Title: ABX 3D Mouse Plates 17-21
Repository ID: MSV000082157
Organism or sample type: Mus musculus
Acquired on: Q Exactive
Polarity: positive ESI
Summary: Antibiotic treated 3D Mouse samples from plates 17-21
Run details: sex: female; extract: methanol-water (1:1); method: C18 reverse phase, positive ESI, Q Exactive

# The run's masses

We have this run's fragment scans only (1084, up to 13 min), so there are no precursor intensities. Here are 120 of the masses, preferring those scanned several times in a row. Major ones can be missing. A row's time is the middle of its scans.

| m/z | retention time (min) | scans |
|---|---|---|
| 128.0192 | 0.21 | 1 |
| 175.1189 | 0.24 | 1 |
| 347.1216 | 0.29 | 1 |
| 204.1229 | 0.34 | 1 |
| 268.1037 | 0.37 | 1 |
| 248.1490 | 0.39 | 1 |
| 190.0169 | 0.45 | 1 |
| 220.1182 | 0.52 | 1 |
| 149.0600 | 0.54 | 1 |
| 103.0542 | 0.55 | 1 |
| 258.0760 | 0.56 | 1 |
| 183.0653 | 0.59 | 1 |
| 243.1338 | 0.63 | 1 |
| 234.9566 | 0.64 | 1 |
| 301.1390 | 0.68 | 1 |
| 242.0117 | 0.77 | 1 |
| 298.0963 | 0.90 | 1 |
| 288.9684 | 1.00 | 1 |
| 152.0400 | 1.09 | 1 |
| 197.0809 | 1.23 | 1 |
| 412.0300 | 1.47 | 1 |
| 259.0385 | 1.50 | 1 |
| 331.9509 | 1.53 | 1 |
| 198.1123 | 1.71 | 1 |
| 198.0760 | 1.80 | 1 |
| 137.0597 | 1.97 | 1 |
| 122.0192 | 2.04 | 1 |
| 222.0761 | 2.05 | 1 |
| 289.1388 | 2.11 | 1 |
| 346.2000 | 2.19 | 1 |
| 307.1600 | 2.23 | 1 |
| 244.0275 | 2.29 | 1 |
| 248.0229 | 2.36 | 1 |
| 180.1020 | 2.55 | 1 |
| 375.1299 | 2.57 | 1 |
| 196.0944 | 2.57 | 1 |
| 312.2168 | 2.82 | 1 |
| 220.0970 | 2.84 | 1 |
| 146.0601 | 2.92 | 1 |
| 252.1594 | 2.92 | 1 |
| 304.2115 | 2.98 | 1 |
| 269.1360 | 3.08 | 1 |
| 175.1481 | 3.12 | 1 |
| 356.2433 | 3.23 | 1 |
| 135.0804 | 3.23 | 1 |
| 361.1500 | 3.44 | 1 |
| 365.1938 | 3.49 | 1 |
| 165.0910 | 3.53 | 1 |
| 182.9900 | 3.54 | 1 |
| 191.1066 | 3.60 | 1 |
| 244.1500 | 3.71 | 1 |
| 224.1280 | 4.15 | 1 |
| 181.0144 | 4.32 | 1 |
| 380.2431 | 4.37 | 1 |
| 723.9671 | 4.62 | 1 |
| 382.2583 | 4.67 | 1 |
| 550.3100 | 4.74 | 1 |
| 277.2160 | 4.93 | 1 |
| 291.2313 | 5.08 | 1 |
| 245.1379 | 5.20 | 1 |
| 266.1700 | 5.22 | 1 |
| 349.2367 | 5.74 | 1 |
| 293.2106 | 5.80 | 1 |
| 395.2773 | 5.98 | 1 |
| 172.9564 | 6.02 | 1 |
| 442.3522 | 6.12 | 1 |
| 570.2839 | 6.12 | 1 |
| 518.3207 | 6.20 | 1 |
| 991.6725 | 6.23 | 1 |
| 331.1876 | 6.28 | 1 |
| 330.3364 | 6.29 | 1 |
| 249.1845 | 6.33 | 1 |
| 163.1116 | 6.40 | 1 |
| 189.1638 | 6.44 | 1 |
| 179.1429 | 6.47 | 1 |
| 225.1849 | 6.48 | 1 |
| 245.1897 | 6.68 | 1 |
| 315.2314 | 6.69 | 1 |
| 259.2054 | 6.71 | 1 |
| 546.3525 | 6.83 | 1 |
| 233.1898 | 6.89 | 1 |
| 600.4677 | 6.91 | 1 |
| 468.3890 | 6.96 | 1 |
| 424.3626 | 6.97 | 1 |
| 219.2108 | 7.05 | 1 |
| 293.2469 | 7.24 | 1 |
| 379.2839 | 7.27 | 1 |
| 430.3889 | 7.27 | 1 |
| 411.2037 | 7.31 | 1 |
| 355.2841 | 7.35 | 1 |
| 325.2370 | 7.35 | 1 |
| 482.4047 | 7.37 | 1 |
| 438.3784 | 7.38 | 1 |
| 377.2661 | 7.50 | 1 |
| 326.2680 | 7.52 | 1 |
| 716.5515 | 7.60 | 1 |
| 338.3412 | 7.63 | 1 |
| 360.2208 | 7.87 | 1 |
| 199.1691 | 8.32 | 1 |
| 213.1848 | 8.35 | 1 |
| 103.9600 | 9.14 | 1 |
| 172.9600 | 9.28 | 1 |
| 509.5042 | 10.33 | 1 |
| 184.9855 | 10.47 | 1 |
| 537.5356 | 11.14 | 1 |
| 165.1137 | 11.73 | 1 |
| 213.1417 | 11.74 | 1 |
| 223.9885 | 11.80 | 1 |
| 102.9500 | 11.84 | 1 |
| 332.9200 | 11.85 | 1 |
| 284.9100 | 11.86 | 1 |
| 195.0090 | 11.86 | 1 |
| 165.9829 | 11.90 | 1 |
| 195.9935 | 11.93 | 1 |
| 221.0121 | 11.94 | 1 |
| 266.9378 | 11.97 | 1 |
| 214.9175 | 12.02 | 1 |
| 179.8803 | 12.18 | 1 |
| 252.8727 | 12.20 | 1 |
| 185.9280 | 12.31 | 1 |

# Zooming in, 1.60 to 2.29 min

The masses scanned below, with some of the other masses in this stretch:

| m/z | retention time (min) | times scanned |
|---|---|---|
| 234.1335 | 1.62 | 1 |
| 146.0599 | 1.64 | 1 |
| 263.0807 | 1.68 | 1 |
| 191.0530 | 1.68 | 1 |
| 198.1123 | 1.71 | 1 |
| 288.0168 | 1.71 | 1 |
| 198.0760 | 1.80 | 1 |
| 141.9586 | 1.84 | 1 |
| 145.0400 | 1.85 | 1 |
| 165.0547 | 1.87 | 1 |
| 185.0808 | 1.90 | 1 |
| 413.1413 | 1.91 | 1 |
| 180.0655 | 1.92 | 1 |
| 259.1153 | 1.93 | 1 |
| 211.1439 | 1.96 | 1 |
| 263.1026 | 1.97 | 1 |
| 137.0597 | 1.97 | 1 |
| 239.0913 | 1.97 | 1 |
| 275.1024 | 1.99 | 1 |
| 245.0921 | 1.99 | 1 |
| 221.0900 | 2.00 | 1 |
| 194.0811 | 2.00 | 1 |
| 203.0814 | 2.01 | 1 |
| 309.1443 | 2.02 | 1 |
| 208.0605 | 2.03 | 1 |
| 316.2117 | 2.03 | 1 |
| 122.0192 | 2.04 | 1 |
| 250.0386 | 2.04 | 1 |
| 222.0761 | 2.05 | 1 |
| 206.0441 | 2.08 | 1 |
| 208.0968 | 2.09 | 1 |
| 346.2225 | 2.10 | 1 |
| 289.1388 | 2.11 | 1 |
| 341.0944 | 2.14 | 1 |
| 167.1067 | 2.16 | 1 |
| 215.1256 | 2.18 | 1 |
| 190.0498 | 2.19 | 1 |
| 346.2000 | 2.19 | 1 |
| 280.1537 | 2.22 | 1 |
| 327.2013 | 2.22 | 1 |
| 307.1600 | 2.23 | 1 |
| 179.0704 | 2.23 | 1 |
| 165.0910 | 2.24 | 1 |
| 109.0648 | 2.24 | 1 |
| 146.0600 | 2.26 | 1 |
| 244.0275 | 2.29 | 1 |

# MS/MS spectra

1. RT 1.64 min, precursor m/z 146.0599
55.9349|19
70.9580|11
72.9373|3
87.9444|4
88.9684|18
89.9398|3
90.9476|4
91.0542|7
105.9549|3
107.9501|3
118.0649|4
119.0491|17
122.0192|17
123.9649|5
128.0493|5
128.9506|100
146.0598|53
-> Losses from the precursor: HCN to 119.0491. Composition C9H8NO+; not identified further. Some main peaks are unassigned, so the spectrum may be mixed.

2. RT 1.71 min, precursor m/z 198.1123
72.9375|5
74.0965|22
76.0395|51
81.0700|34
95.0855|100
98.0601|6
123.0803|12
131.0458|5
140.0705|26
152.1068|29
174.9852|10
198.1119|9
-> Fragment formulas: 95.0855 C7H11+, 81.0700 C6H9+, 76.0395 C2H6NO2+. Composition C10H16NO3+; not identified further.

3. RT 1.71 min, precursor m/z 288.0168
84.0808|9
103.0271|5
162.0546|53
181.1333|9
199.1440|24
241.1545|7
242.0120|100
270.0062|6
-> Peaks explained: 270.0062 C10H8NO6S+, 242.0120 C9H8NO5S+, 162.0546 C9H8NO2+. Ion C10H10NO7S+, likely [M+H]+ of C10H9NO7S; structure open.
Ranked candidates for C10H9NO7S [M+H]+:
  O=C(O)CC1C(=O)Nc2ccc(OS(=O)(=O)O)cc21 (in silico) 0.14
  something else 0.86

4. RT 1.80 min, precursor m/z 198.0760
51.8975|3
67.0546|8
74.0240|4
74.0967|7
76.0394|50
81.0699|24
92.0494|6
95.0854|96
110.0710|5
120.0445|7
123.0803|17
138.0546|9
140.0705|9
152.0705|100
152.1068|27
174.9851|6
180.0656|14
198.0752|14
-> Fragment formulas: 152.0705 C8H10NO2+, 95.0854 C7H11+, 76.0394 C2H6NO2+. Composition C9H12NO4+; not identified further.

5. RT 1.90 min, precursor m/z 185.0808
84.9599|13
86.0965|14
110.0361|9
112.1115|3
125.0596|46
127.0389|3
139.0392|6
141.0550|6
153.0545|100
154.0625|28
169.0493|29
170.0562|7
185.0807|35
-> Losses from the precursor: CH4O to 153.0545, C2H4O2 to 125.0596. By mass alone: 170.0562 C6H8N3O3+, 153.0545 C8H9O3+, 141.0550 C7H9O3+, 139.0392 C7H7O3+, 125.0596 C7H9O2+. No confident formula. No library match.

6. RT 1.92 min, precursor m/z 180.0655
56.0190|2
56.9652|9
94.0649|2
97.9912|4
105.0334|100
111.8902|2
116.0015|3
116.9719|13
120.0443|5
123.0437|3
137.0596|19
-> Assigned ions: 137.0596 C8H9O2+, 120.0443 C7H6NO+, 105.0334 C7H5O+. Composition C9H10NO3+; not identified further.

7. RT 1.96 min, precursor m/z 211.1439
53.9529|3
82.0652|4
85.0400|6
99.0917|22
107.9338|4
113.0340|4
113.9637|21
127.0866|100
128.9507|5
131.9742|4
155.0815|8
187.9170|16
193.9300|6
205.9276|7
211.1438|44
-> Peaks explained: 155.0815 C7H11N2O2+, 127.0866 C6H11N2O+, 99.0917 C5H11N2+. Ion C11H19N2O2+, likely [M+H]+ of C11H18N2O2; structure open.
Ranked candidates for C11H18N2O2 [M+H]+:
  Cyclo(proline-leucine), CC(C)CC1NC(=O)C2CCCN2C1=O 0.10
  something else 0.90

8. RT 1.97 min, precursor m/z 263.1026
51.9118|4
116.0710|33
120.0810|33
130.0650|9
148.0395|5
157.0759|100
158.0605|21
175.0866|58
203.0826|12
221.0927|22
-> Peaks explained: 175.0866 C10H11N2O+, 157.0759 C10H9N2+, 120.0810 C8H10N+, 116.0710 C5H10NO2+. Ion C13H15N2O4+, likely [M+H]+ of C13H14N2O4; structure open.
Ranked candidates for C13H14N2O4 [M+H]+:
  CC(=O)N1C(C(=O)O)CC2(O)c3ccccc3NC12 0.40
  2-acetamido-3-(2-oxo-1,3-dihydroindol-3-yl)propanoic acid, CC(=O)NC(CC1C(=O)Nc2ccccc21)C(=O)O 0.16
  something else 0.44

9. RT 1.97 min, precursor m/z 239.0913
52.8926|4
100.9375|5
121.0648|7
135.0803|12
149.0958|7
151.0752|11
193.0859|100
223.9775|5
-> Fragment formulas: 193.0859 C11H13O3+, 151.0752 C9H11O2+, 135.0803 C9H11O+. Ion C12H15O5+, likely [M+H]+ of C12H14O5; structure open.

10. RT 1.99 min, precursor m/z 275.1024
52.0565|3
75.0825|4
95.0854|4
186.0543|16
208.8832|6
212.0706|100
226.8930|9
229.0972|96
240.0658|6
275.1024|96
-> C14H15N2O4+ fits the precursor's mass; [M+H]+ of C14H14N2O4. Structure not assigned.

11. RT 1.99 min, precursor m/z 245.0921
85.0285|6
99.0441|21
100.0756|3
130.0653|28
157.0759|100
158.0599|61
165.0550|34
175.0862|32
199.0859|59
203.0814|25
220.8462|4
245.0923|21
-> Assigned ions: 199.0859 C12H11N2O+, 175.0862 C10H11N2O+, 165.0550 C9H9O3+, 158.0599 C10H8NO+, 157.0759 C10H9N2+, 130.0653 C9H8N+. Composition C13H13N2O3+; not identified further.

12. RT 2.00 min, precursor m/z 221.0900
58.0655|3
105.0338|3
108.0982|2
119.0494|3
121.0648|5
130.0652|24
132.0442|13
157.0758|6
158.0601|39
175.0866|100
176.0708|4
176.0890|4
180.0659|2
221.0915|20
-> Assigned product ions: 175.0866 C10H11N2O+, 158.0601 C10H8NO+. Ion C11H13N2O3+, likely [M+H]+ of C11H12N2O3; structure open. Class: Carboxylic acids and derivatives.
Ranked candidates:
  Oxindolylalanine, NC(CC1C(=O)Nc2ccccc21)C(=O)O as [M+H]+ 0.10
  2-hydroxy-tryptophan, NC(Cc1c(O)[nH]c2ccccc12)C(=O)O as [M+H]+ 0.06
  NC(Cc1cccc(CC(=O)NO)c1)C(=O)O as [M+H-H2O]+ 0.03
  something else 0.81

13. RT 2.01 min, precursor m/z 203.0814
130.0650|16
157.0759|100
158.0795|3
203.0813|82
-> Peaks explained: 157.0759 C10H9N2+, 130.0650 C9H8N+. Composition C11H11N2O2+; not identified further.

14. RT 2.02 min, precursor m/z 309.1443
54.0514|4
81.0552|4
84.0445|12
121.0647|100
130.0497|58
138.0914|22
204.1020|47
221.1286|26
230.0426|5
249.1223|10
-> Peaks explained: 221.1286 C12H17N2O2+, 204.1020 C12H14NO2+, 138.0914 C8H12NO+, 130.0497 C5H8NO3+, 121.0647 C8H9O+, 84.0445 C4H6NO+. Ion C15H21N2O5+, likely [M+H]+ of C15H20N2O5; structure open.
Ranked candidates for C15H20N2O5 [M+H]+:
  CC(=O)NC(CCC(=O)NCCc1ccc(O)cc1)C(=O)O (in silico) 0.15
  CC(=O)NC(CCC(=O)O)C(=O)NCCc1ccc(O)cc1 0.09
  something else 0.76

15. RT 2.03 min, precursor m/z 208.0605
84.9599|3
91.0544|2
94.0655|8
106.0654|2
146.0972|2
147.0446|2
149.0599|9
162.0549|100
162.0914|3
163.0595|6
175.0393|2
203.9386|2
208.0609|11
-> Assigned ions: 162.0549 C9H8NO2+, 149.0599 C9H9O2+, 94.0655 C6H8N+. Ion C10H10NO4+, likely [M+H]+ of C10H9NO4; structure open.

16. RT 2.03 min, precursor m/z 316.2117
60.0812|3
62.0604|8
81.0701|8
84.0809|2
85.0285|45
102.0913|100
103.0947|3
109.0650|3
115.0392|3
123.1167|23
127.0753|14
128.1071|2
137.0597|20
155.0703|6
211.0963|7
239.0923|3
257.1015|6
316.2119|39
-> Fragment formulas: 123.1167 C9H15+, 102.0913 C5H12NO+, 85.0285 C4H5O2+. Lipid: CAR 9:1;O (C16H29NO5, [M+H]+). Only the carbons, unsaturation and extra oxygens of the chain are known.

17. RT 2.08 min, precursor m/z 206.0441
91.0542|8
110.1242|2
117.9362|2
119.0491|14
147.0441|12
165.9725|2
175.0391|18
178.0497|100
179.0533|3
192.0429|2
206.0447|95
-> Fragments: 178.0497 C9H8NO3+, 119.0491 C8H7O+. Ion C10H8NO4+, likely [M+H]+ of C10H7NO4; structure open. Class: Quinolines and derivatives.

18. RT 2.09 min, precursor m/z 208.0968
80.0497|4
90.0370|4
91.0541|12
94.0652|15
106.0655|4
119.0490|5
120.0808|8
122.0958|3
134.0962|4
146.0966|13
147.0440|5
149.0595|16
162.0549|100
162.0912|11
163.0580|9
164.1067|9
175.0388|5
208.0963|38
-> Assigned product ions: 162.0549 C9H8NO2+, 149.0595 C9H9O2+, 94.0652 C6H8N+. Ion C11H14NO3+, likely [M+H]+ of C11H13NO3; structure open.
Ranked candidates for C11H13NO3 [M+H]+:
  N-acetylphenylalanine, CC(=O)NC(Cc1ccccc1)C(=O)O 0.44
  ethyl 4-acetamidobenzoate, CCOC(=O)c1ccc(NC(C)=O)cc1 0.06
  O=C(O)C1=C2CCCCC2C2CC(=O)N12 0.03
  something else 0.47

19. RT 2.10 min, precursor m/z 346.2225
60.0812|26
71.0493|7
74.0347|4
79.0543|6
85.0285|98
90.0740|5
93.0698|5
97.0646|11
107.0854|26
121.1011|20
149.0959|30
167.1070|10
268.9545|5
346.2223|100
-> Assigned product ions: 149.0959 C10H13O+, 107.0854 C8H11+, 85.0285 C4H5O2+. [M+H]+ of CAR 10:1;O2, C17H31NO6 (rule-based lipid annotation).

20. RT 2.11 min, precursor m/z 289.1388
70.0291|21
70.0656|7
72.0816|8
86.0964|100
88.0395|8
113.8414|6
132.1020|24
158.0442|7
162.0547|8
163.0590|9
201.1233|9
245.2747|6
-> Fragment formulas: 132.1020 C6H14NO2+, 86.0964 C5H12N+, 70.0291 C3H4NO+. Ion C12H21N2O6+, likely [M+H]+ of C12H20N2O6; structure open.

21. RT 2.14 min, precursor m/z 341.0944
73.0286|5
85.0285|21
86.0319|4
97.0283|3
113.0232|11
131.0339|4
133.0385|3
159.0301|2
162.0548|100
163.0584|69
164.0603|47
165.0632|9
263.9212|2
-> By mass alone: 113.0232 C5H5O3+, 85.0285 C4H5O2+. No confident formula. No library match.

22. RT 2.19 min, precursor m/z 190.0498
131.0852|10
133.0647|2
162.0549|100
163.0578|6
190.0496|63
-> Losses from the precursor: CO to 162.0549. Tentatively Kynurenic acid, O=C(O)c1cc(=O)c2ccccc2[nH]1 (C10H7NO3, [M+H]+). Class: Quinolines and derivatives.
Ranked candidates for C10H7NO3 [M+H]+:
  Kynurenic acid, O=C(O)c1cc(=O)c2ccccc2[nH]1 0.54
  8-hydroxy-2-quinolinecarboxylic acid, O=C(O)c1ccc2cccc(O)c2n1 0.05
  something else 0.41

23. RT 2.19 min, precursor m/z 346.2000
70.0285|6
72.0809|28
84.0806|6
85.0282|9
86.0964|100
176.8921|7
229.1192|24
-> By mass alone: 86.0964 C5H12N+, 85.0282 C4H5O2+, 84.0806 C5H10N+, 72.0809 C4H10N+, 70.0285 C3H4NO+. Possible markers: 86.0964 (leucine or isoleucine immonium). Candidate ion formulas, none certain: C20H28NO4+ 0.28. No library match.

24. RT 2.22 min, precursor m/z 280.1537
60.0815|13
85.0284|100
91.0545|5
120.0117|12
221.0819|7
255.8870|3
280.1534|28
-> Composition C15H22NO4+; not identified further.

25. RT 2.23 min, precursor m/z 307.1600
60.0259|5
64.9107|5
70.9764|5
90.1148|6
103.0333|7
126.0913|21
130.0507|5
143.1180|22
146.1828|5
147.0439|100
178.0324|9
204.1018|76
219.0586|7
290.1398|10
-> By mass alone: 143.1180 C7H15N2O+, 126.0913 C7H12NO+. No confident formula. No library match.

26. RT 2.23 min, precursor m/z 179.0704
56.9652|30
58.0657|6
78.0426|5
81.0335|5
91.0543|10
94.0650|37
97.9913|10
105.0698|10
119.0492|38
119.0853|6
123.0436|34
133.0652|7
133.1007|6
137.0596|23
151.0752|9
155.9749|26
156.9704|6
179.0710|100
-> Losses from the precursor: CO to 151.0752, C2H2O to 137.0596, C2H4O2 to 119.0492, C2H2O3 to 105.0698. Ion C10H11O3+, likely [M+H]+ of C10H10O3; structure open.
Ranked candidates for C10H10O3 [M+H]+:
  5,6-dihydroxy-2-methyl-2,3-dihydroinden-1-one, CC1Cc2cc(O)c(O)cc2C1=O 0.09
  Coniferyl aldehyde, COc1cc(C=CC=O)ccc1O 0.05
  something else 0.86

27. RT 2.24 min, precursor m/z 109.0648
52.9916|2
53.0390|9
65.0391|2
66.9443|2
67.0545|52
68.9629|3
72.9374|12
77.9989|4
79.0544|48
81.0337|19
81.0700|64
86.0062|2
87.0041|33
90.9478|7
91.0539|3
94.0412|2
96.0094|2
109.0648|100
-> Peaks explained: 81.0700 C6H9+, 79.0544 C6H7+, 67.0545 C5H7+. Ion C7H9O+, likely [M+H]+ of C7H8O; structure open.
Ranked candidates for C7H8O [M+H]+:
  2-Allylfuran, C=CCc1ccco1 0.06
  3-prop-2-enylfuran, C=CCc1ccoc1 0.04
  something else 0.90

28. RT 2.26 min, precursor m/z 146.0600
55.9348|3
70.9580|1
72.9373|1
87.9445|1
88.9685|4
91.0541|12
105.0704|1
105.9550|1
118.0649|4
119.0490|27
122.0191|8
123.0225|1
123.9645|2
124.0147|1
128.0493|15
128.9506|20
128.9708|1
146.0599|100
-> Peaks explained: 128.0493 C9H6N+, 119.0490 C8H7O+, 118.0649 C8H8N+, 91.0541 C7H7+. Composition C9H8NO+; not identified further.

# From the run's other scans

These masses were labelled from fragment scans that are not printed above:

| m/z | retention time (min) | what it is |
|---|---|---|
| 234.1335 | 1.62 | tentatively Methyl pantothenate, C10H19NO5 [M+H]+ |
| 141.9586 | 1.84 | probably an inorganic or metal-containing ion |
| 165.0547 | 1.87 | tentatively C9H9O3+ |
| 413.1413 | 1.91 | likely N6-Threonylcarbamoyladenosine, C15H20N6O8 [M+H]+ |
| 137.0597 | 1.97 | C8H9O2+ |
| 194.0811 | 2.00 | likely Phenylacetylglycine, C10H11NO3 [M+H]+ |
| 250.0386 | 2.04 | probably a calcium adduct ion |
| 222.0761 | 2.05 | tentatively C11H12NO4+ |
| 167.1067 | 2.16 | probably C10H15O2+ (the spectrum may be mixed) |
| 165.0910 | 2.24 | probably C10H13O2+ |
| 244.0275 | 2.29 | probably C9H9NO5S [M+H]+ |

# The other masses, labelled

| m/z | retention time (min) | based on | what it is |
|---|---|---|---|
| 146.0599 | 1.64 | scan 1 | probably C9H8NO+ (the spectrum may be mixed) |
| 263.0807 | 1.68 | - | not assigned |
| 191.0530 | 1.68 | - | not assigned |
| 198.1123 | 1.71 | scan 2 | C10H16NO3+ |
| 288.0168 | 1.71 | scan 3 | probably C10H9NO7S [M+H]+ |
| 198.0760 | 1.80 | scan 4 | C9H12NO4+ |
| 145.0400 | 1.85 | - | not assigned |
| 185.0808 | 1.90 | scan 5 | not assigned |
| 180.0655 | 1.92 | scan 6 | C9H10NO3+ |
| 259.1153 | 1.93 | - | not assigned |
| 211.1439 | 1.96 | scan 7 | probably C11H18N2O2 [M+H]+ |
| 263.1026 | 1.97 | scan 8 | probably C13H14N2O4 [M+H]+ |
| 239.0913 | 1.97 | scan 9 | probably C12H14O5 [M+H]+ |
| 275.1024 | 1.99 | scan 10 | probably C14H14N2O4 [M+H]+ |
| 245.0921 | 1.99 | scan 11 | C13H13N2O3+ |
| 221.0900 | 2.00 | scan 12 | probably C11H12N2O3 [M+H]+ |
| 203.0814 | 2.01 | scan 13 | C11H11N2O2+ |
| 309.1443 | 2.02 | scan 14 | probably C15H20N2O5 [M+H]+ |
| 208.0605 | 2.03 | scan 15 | probably C10H9NO4 [M+H]+ |
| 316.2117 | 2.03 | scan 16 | CAR 9:1;O, C16H29NO5 [M+H]+ |
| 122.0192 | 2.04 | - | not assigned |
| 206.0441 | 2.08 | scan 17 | probably C10H7NO4 [M+H]+ |
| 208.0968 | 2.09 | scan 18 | probably C11H13NO3 [M+H]+ |
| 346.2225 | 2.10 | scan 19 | CAR 10:1;O2, C17H31NO6 [M+H]+ |
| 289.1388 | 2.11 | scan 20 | probably C12H20N2O6 [M+H]+ |
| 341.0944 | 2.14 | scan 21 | not assigned |
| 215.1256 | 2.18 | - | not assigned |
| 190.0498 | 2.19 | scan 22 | tentatively Kynurenic acid, C10H7NO3 [M+H]+ |
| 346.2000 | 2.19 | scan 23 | not assigned |
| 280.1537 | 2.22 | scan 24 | C15H22NO4+ |
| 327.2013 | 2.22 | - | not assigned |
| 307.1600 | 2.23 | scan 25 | not assigned |
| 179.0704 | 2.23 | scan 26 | probably C10H10O3 [M+H]+ |
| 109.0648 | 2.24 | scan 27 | probably C7H8O [M+H]+ |
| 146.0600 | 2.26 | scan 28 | C9H8NO+ |